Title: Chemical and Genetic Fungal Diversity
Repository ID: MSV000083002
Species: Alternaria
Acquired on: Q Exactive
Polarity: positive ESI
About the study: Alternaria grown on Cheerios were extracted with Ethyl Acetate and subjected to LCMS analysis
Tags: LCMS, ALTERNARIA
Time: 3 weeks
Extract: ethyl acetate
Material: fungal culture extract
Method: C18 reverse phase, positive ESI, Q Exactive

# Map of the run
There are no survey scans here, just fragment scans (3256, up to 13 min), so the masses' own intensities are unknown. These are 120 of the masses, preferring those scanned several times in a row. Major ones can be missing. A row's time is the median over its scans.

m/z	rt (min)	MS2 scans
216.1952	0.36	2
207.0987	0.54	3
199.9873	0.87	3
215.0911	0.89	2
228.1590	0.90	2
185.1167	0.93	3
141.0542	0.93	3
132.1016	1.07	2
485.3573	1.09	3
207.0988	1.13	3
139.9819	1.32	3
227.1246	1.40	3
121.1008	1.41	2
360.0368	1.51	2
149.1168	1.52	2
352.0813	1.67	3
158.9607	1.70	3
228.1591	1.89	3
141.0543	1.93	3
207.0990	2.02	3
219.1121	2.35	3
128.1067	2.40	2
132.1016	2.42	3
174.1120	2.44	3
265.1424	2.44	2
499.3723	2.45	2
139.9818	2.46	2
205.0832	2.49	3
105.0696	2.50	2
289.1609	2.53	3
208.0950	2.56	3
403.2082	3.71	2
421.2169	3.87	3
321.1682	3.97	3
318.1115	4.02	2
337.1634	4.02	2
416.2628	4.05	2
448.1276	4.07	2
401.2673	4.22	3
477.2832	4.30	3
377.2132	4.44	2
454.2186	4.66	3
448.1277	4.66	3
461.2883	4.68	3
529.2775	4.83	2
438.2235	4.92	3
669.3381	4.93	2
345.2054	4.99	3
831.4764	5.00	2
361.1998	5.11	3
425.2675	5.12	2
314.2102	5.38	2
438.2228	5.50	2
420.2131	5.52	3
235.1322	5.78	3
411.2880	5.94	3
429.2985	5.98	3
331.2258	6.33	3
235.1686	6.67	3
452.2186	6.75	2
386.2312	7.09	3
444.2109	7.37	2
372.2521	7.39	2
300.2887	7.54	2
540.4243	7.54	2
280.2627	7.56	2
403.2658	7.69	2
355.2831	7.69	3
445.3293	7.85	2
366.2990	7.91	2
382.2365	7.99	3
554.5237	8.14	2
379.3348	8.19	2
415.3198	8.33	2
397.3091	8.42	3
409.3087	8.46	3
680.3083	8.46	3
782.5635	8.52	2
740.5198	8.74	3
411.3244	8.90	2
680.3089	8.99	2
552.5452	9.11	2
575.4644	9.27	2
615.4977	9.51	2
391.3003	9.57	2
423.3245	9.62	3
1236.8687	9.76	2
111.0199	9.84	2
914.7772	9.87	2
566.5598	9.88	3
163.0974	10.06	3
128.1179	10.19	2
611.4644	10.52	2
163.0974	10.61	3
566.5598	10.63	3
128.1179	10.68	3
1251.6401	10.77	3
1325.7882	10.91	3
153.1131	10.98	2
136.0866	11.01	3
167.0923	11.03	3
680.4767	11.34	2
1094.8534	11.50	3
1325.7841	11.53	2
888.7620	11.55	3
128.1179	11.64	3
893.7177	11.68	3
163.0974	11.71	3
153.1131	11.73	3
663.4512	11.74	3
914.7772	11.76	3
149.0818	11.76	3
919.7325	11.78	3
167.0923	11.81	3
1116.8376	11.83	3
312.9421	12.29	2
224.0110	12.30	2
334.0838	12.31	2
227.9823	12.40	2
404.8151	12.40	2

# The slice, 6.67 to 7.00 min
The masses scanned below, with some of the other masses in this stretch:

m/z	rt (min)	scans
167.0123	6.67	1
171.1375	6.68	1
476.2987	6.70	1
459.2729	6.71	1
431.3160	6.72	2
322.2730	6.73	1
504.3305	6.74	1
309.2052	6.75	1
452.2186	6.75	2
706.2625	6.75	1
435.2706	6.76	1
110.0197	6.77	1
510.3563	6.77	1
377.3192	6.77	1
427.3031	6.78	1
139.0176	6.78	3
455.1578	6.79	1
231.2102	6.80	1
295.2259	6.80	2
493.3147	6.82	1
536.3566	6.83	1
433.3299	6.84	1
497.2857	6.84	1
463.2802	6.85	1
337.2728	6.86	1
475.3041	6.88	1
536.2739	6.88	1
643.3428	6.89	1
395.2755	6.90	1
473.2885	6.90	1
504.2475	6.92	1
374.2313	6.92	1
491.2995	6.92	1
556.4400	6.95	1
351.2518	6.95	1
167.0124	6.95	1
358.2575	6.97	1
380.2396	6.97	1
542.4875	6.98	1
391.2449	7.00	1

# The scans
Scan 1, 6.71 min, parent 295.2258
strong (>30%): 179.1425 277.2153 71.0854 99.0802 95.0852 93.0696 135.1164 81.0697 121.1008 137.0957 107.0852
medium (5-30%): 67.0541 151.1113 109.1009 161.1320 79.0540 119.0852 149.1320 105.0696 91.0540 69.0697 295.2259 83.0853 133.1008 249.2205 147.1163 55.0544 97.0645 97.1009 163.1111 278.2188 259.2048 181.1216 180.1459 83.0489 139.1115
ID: Lipid FA 18:3;O (C18H30O3, [M+H]+), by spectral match.
Annotated peaks:
- 295.2259 C18H31O3+ precursor
- 277.2153 C18H29O2+ (H2O lost)
- 179.1425 C12H19O+ (C6H12O2 lost)
- 163.1111 C11H15O+ (C7H16O2 lost)
- 161.1320 C12H17+ (C6H14O3 lost)
- 151.1113 C10H15O+ (C8H16O2 lost)
- 149.1320 C11H17+ (C7H14O3 lost)
- 147.1163 C11H15+ (C7H16O3 lost)
- 137.0957 C9H13O+ (C9H18O2 lost)
- 135.1164 C10H15+ (C8H16O3 lost)
- 133.1008 C10H13+ (C8H18O3 lost)
- 119.0852 C9H11+ (C9H20O3 lost)
- 109.1009 C8H13+ (C10H18O3 lost)
- 107.0852 C8H11+ (C10H20O3 lost)
- 105.0696 C8H9+ (C10H22O3 lost)
- 99.0802 C6H11O+ (C12H20O2 lost)
- 97.1009 C7H13+ (C11H18O3 lost)
- 97.0645 C6H9O+ (C12H22O2 lost)
- 95.0852 C7H11+
- 93.0696 C7H9+
- 91.0540 C7H7+
- 83.0853 C6H11+
- 83.0489 C5H7O+
- 81.0697 C6H9+
- 79.0540 C6H7+
- 71.0854 C5H11+
- 69.0697 C5H9+
- 67.0541 C5H7+
- 55.0544 C4H7+

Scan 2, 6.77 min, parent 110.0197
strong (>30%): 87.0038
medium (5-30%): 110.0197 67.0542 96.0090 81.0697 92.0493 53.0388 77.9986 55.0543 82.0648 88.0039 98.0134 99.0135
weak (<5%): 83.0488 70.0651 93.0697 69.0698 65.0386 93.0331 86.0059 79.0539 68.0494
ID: Not annotated.

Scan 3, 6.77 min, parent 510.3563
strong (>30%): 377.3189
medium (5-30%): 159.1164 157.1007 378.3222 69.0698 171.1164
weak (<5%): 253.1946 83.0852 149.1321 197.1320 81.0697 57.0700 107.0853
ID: Ion formula probably C32H48NO4+. Confidence 0.88.
Annotated peaks:
- 377.3189 C28H41+ (C4H7NO4 lost)
- 171.1164 C13H15+
- 159.1164 C12H15+
- 157.1007 C12H13+
- 69.0698 C5H9+

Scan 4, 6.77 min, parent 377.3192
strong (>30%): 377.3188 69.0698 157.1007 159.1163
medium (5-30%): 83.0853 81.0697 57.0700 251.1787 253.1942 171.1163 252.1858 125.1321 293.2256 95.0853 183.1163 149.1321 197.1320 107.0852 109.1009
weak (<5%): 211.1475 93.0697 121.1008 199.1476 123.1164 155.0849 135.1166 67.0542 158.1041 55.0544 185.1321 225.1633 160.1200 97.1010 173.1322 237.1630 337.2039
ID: Composition C28H41+; not identified further. Confidence 0.99.
Annotated peaks:
- 377.3188 C28H41+ precursor
- 293.2256 C22H29+ (C6H12 lost)
- 253.1942 C19H25+ (C9H16 lost)
- 252.1858 C19H24+•
- 251.1787 C19H23+ (C9H18 lost)
- 211.1475 C16H19+ (C12H22 lost)
- 199.1476 C15H19+ (C13H22 lost)
- 197.1320 C15H17+ (C13H24 lost)
- 185.1321 C14H17+ (C14H24 lost)
- 183.1163 C14H15+ (C14H26 lost)
- 171.1163 C13H15+
- 159.1163 C12H15+
- 157.1007 C12H13+
- 155.0849 C12H11+
- 149.1321 C11H17+
- 135.1166 C10H15+
- 125.1321 C9H17+
- 123.1164 C9H15+
- 109.1009 C8H13+
- 107.0852 C8H11+
- 95.0853 C7H11+
- 93.0697 C7H9+
- 83.0853 C6H11+
- 81.0697 C6H9+
- 69.0698 C5H9+
- 67.0542 C5H7+
- 57.0700 C4H9+
- 55.0544 C4H7+

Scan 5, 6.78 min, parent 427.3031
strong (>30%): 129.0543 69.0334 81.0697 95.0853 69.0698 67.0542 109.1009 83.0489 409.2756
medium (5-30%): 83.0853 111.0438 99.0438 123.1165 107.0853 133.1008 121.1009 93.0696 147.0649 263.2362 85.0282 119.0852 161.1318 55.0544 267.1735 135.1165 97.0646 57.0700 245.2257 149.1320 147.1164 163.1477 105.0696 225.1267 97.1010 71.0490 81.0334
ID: Composition C24H43O6+; not identified further. Confidence 0.96.
Possible structures (probability):
- 0.09 CCCCCC=CCC=CCCCCCCCC(=O)OC(CO)C1OCC(O)C1O as [M+H]+
- 0.04 CCCCCCC(O)CC=CCCCCCCCC(=O)OC(CO)C1OCC(O)C1O as [M+H-H2O]+
- 0.87 none of these
Annotated peaks:
- 263.2362 C18H31O+ (C6H12O5 lost)
- 245.2257 C18H29+ (C6H14O6 lost)
- 225.1267 C16H17O+
- 163.1477 C12H19+
- 161.1318 C12H17+
- 149.1320 C11H17+
- 147.1164 C11H15+
- 147.0649 C6H11O4+
- 135.1165 C10H15+
- 133.1008 C10H13+
- 129.0543 C6H9O3+
- 123.1165 C9H15+
- 119.0852 C9H11+
- 111.0438 C6H7O2+
- 109.1009 C8H13+
- 107.0853 C8H11+
- 105.0696 C8H9+
- 99.0438 C5H7O2+
- 97.1010 C7H13+
- 97.0646 C6H9O+
- 95.0853 C7H11+
- 93.0696 C7H9+
- 85.0282 C4H5O2+
- 83.0853 C6H11+
- 83.0489 C5H7O+
- 81.0697 C6H9+
- 81.0334 C5H5O+
- 71.0490 C4H7O+
- 69.0698 C5H9+
- 69.0334 C4H5O+
- 67.0542 C5H7+
- 57.0700 C4H9+
- 55.0544 C4H7+

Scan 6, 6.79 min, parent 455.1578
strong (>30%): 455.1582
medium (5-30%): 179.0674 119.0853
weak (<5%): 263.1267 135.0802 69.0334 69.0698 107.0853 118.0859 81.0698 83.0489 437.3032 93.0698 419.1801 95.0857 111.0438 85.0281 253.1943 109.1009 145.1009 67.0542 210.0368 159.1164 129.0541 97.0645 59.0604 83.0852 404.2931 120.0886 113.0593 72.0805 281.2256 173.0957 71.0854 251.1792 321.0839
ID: Ion formula probably C24H29ClNaO5+. Confidence 0.63.
Annotated peaks:
- 455.1582 C24H29ClNaO5+ precursor
- 281.2256 C21H29+ (C3ClNaO5 lost)
- 263.1267 C15H19O4+ (C9H10ClNaO lost)
- 253.1943 C19H25+
- 251.1792 C19H23+
- 179.0674 C8H12NaO3+
- 173.0957 C12H13O+
- 159.1164 C12H15+
- 145.1009 C11H13+
- 135.0802 C9H11O+
- 129.0541 C6H9O3+
- 119.0853 C9H11+
- 113.0593 C6H9O2+
- 111.0438 C6H7O2+
- 109.1009 C8H13+
- 107.0853 C8H11+
- 97.0645 C6H9O+
- 95.0857 C7H11+
- 93.0698 C7H9+
- 85.0281 C4H5O2+
- 83.0852 C6H11+
- 83.0489 C5H7O+
- 81.0698 C6H9+
- 71.0854 C5H11+
- 69.0698 C5H9+
- 69.0334 C4H5O+
- 67.0542 C5H7+

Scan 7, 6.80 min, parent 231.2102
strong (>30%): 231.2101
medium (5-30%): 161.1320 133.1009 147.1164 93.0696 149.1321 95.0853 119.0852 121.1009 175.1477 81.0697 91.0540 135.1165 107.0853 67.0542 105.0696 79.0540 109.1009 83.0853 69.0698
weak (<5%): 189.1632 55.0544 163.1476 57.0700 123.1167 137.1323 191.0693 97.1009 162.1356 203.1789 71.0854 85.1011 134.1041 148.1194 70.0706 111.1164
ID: Composition C17H27+; not identified further. Confidence 1.00.
Annotated peaks:
- 231.2101 C17H27+ precursor
- 203.1789 C15H23+ (C2H4 lost)
- 189.1632 C14H21+ (C3H6 lost)
- 175.1477 C13H19+ (C4H8 lost)
- 163.1476 C12H19+ (C5H8 lost)
- 161.1320 C12H17+ (C5H10 lost)
- 149.1321 C11H17+ (C6H10 lost)
- 147.1164 C11H15+ (C6H12 lost)
- 137.1323 C10H17+ (C7H10 lost)
- 135.1165 C10H15+ (C7H12 lost)
- 133.1009 C10H13+ (C7H14 lost)
- 123.1167 C9H15+ (C8H12 lost)
- 119.0852 C9H11+ (C8H16 lost)
- 109.1009 C8H13+ (C9H14 lost)
- 107.0853 C8H11+ (C9H16 lost)
- 105.0696 C8H9+ (C9H18 lost)
- 97.1009 C7H13+ (C10H14 lost)
- 95.0853 C7H11+ (C10H16 lost)
- 93.0696 C7H9+ (C10H18 lost)
- 91.0540 C7H7+ (C10H20 lost)
- 85.1011 C6H13+ (C11H14 lost)
- 83.0853 C6H11+ (C11H16 lost)
- 81.0697 C6H9+ (C11H18 lost)
- 79.0540 C6H7+ (C11H20 lost)
- 71.0854 C5H11+ (C12H16 lost)
- 69.0698 C5H9+ (C12H18 lost)
- 67.0542 C5H7+ (C12H20 lost)
- 57.0700 C4H9+ (C13H18 lost)
- 55.0544 C4H7+ (C13H20 lost)

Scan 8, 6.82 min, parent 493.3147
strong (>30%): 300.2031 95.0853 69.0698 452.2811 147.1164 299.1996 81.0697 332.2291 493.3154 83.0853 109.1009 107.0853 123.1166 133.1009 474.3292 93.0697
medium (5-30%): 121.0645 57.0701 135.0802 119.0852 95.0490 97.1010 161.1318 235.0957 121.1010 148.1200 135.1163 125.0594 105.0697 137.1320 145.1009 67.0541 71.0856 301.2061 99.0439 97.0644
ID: C28H45O7+; most likely C28H44O7 as [M+H]+. No structure assigned. Confidence 0.73.
Annotated peaks:
- 493.3154 C28H45O7+ precursor
- 299.1996 C20H27O2+ (C8H18O5 lost)
- 235.0957 C13H15O4+
- 161.1318 C12H17+
- 147.1164 C11H15+
- 145.1009 C11H13+
- 137.1320 C10H17+
- 135.1163 C10H15+
- 135.0802 C9H11O+
- 133.1009 C10H13+
- 125.0594 C7H9O2+
- 123.1166 C9H15+
- 121.0645 C8H9O+
- 119.0852 C9H11+
- 109.1009 C8H13+
- 107.0853 C8H11+
- 105.0697 C8H9+
- 99.0439 C5H7O2+
- 97.1010 C7H13+
- 97.0644 C6H9O+
- 95.0853 C7H11+
- 95.0490 C6H7O+
- 93.0697 C7H9+
- 83.0853 C6H11+
- 81.0697 C6H9+
- 71.0856 C5H11+
- 69.0698 C5H9+
- 67.0541 C5H7+
- 57.0701 C4H9+

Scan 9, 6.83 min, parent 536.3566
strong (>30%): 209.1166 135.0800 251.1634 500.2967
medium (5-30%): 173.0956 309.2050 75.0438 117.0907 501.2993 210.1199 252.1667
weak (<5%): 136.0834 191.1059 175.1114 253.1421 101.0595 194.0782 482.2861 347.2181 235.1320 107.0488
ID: C30H50NO7+; most likely C30H46O7 as [M+NH4]+. No structure assigned. Confidence 0.96. Likely class: Benzene and substituted derivatives.
Annotated peaks:
- 309.2050 C18H29O4+
- 251.1634 C15H23O3+
- 209.1166 C12H17O3+
- 191.1059 C12H15O2+
- 173.0956 C12H13O+
- 135.0800 C9H11O+
- 117.0907 C6H13O2+
- 75.0438 C3H7O2+

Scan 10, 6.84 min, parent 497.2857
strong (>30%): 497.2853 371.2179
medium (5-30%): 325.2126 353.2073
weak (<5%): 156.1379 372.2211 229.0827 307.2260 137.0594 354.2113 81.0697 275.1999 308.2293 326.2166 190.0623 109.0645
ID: C28H42NaO6+; most likely C28H42O6 as [M+Na]+. No structure assigned. Confidence 0.84.
Annotated peaks:
- 497.2853 C28H42NaO6+ precursor
- 371.2179 C21H32NaO4+ (C7H10O2 lost)
- 353.2073 C21H30NaO3+ (C7H12O3 lost)
- 325.2126 C20H30NaO2+ (C8H12O4 lost)
- 307.2260 C19H31O3+ (C9H11NaO3 lost)
- 229.0827 C12H14NaO3+
- 137.0594 C8H9O2+

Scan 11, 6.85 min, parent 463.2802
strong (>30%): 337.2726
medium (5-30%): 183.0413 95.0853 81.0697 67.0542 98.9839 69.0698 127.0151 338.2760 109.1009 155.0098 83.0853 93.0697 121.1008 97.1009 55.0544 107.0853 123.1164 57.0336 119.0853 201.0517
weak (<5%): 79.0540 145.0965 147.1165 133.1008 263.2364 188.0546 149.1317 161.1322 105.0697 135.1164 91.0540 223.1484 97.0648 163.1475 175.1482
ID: Tentatively CCCCCC=CCC=CCCCCCCCC(=O)OCC(O)COP(=O)(O)OCC or a related isomer (C23H43O7P, [M+H]+). Confidence 0.59.
Annotated peaks:
- 337.2726 C21H37O3+ (C2H7O4P lost)
- 263.2364 C18H31O+
- 201.0517 C5H14O6P+
- 183.0413 C5H12O5P+
- 155.0098 C3H8O5P+
- 149.1317 C11H17+
- 147.1165 C11H15+
- 133.1008 C10H13+
- 127.0151 C2H8O4P+
- 123.1164 C9H15+
- 119.0853 C9H11+
- 109.1009 C8H13+
- 107.0853 C8H11+
- 98.9839 H4O4P+
- 97.1009 C7H13+
- 95.0853 C7H11+
- 93.0697 C7H9+
- 83.0853 C6H11+
- 81.0697 C6H9+
- 79.0540 C6H7+
- 69.0698 C5H9+
- 67.0542 C5H7+
- 57.0336 C3H5O+
- 55.0544 C4H7+

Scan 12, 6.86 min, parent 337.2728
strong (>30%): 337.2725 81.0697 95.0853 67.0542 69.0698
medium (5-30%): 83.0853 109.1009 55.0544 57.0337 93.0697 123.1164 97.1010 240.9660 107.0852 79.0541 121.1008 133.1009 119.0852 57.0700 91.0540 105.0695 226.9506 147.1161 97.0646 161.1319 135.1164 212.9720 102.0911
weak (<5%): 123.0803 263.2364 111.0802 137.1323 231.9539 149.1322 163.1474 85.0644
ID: Composition C21H37O3+; not identified further. Confidence 1.00.
Annotated peaks:
- 337.2725 C21H37O3+ precursor
- 263.2364 C18H31O+ (C3H6O2 lost)
- 163.1474 C12H19+ (C9H18O3 lost)
- 161.1319 C12H17+ (C9H20O3 lost)
- 149.1322 C11H17+ (C10H20O3 lost)
- 147.1161 C11H15+ (C10H22O3 lost)
- 137.1323 C10H17+
- 135.1164 C10H15+
- 133.1009 C10H13+
- 123.1164 C9H15+
- 123.0803 C8H11O+
- 119.0852 C9H11+
- 111.0802 C7H11O+
- 109.1009 C8H13+
- 107.0852 C8H11+
- 105.0695 C8H9+
- 97.1010 C7H13+
- 97.0646 C6H9O+
- 95.0853 C7H11+
- 93.0697 C7H9+
- 91.0540 C7H7+
- 85.0644 C5H9O+
- 83.0853 C6H11+
- 81.0697 C6H9+
- 79.0541 C6H7+
- 69.0698 C5H9+
- 67.0542 C5H7+
- 57.0700 C4H9+
- 57.0337 C3H5O+
- 55.0544 C4H7+

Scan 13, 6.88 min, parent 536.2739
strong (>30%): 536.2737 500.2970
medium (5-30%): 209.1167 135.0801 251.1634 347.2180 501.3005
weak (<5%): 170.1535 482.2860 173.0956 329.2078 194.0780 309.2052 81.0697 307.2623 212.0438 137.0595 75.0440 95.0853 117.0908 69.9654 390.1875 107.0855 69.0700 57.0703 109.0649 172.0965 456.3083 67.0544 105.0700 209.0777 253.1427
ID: C27H44ClNNaO6+; most likely C27H44ClNO6 as [M+Na]+. No structure assigned. This scan alone may not settle the call. Confidence 0.89.
Annotated peaks:
- 536.2737 C27H44ClNNaO6+ precursor
- 500.2970 C27H43NNaO6+ (HCl lost)
- 347.2180 C19H32NaO4+ (C8H12ClNO2 lost)
- 329.2078 C19H30NaO3+
- 309.2052 C18H29O4+
- 307.2623 C20H35O2+
- 251.1634 C15H23O3+
- 212.0438 C8H12ClNNaO2+
- 209.1167 C12H17O3+
- 194.0780 C8H13NNaO3+
- 173.0956 C12H13O+
- 170.1535 C10H20NO+
- 137.0595 C8H9O2+
- 135.0801 C9H11O+
- 81.0697 C6H9+

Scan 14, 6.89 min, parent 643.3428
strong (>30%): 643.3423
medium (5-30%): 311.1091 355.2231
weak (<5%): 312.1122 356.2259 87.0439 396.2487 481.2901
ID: C34H52NaO10+; most likely C34H52O10 as [M+Na]+. No structure assigned. Confidence 0.98.
Annotated peaks:
- 643.3423 C34H52NaO10+ precursor
- 355.2231 C21H32NaO3+
- 311.1091 C13H20NaO7+

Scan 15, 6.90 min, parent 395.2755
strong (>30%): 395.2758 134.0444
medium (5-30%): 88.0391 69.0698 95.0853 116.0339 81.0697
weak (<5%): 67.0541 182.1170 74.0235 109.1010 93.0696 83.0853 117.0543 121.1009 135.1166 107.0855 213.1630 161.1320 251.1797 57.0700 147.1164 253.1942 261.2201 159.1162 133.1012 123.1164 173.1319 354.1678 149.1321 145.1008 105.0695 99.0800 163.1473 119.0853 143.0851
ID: Ion formula probably C21H40NaO5+.

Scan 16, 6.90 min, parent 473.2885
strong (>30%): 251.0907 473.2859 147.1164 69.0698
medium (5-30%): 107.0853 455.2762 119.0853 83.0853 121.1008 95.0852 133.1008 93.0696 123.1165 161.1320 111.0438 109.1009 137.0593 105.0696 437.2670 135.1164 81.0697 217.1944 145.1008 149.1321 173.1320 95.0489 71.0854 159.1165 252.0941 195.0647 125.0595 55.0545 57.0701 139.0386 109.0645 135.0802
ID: Composition C28H41O6+; not identified further. Confidence 0.99.
Annotated peaks:
- 473.2859 C28H41O6+ precursor
- 437.2670 C28H37O4+ (2 H2O lost)
- 251.0907 C13H15O5+
- 217.1944 C16H25+
- 195.0647 C10H11O4+
- 173.1320 C13H17+
- 161.1320 C12H17+
- 159.1165 C12H15+
- 149.1321 C11H17+
- 147.1164 C11H15+
- 145.1008 C11H13+
- 139.0386 C7H7O3+
- 137.0593 C8H9O2+
- 135.1164 C10H15+
- 135.0802 C9H11O+
- 133.1008 C10H13+
- 125.0595 C7H9O2+
- 123.1165 C9H15+
- 119.0853 C9H11+
- 111.0438 C6H7O2+
- 109.1009 C8H13+
- 109.0645 C7H9O+
- 107.0853 C8H11+
- 105.0696 C8H9+
- 95.0852 C7H11+
- 95.0489 C6H7O+
- 93.0696 C7H9+
- 83.0853 C6H11+
- 81.0697 C6H9+
- 71.0854 C5H11+
- 69.0698 C5H9+
- 57.0701 C4H9+
- 55.0545 C4H7+

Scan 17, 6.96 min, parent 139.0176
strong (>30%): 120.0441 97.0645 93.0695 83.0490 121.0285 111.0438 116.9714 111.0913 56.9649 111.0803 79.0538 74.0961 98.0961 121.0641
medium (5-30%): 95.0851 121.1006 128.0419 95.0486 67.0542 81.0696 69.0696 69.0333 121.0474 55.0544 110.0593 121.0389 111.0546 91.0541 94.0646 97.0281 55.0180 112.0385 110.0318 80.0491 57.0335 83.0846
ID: Reads as calcium adduct ion (CaC4H7N2O+). This scan alone may not settle the call. Confidence 0.77.

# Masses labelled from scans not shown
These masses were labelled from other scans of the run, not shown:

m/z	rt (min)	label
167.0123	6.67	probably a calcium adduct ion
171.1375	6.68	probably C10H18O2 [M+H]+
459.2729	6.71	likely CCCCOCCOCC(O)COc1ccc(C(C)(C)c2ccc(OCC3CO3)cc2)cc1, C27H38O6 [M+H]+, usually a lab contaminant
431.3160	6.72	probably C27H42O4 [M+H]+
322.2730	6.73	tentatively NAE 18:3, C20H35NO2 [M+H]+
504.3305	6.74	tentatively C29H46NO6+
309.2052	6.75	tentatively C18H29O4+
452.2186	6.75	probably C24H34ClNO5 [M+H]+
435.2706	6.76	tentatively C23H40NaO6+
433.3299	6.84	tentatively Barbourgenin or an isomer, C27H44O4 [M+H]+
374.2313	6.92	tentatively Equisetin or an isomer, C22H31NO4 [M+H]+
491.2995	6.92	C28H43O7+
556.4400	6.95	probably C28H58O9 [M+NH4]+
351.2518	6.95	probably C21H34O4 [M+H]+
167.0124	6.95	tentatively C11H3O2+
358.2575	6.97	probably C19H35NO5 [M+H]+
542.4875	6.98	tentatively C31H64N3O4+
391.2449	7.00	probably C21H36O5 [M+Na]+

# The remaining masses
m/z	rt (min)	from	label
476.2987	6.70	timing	probably [M+NH4]+ of the molecule that gives 459.2729 (C27H38O6), usually a lab contaminant
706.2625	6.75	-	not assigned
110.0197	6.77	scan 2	not assigned
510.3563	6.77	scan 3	tentatively C32H48NO4+
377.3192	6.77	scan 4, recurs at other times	C28H41+ (perhaps background, or a peak's tail)
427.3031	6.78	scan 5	C24H43O6+
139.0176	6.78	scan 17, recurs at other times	probably a calcium adduct ion (perhaps background, or a peak's tail)
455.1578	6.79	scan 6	tentatively C24H29ClNaO5+
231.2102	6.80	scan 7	C17H27+
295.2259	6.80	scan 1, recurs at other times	putatively FA 18:3;O, C18H30O3 [M+H]+ (perhaps background, or a peak's tail)
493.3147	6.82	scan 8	probably C28H44O7 [M+H]+
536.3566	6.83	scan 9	probably C30H46O7 [M+NH4]+
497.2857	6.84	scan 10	probably C28H42O6 [M+Na]+
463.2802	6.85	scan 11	tentatively CCCCCC=CCC=CCCCCCCCC(=O)OCC(O)COP(=O)(O)OCC or an isomer, C23H43O7P [M+H]+
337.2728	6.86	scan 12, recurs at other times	C21H37O3+ (perhaps background, or a peak's tail)
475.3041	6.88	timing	probably [M+H]+ of the molecule that gives 497.2857 (C28H42O6)
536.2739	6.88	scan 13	probably C27H44ClNO6 [M+Na]+
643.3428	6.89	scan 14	probably C34H52O10 [M+Na]+
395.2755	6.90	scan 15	tentatively C21H40NaO5+
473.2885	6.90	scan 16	C28H41O6+
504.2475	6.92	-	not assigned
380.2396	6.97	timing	probably [M+Na]+ of the molecule that gives 358.2575 (C19H35NO5)

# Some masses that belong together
- At 6.71 min, 2 masses probably come from one molecule, likely CCCCOCCOCC(O)COc1ccc(C(C)(C)c2ccc(OCC3CO3)cc2)cc1 (C27H38O6), usually a lab contaminant: 459.2729 [M+H]+ and 476.2987 [M+NH4]+.
- At 6.84 min, 2 masses probably come from one molecule, C28H42O6: 497.2857 [M+Na]+ and 475.3041 [M+H]+.
- At 6.97 min, 2 masses probably come from one molecule, C19H35NO5: 358.2575 [M+H]+ and 380.2396 [M+Na]+.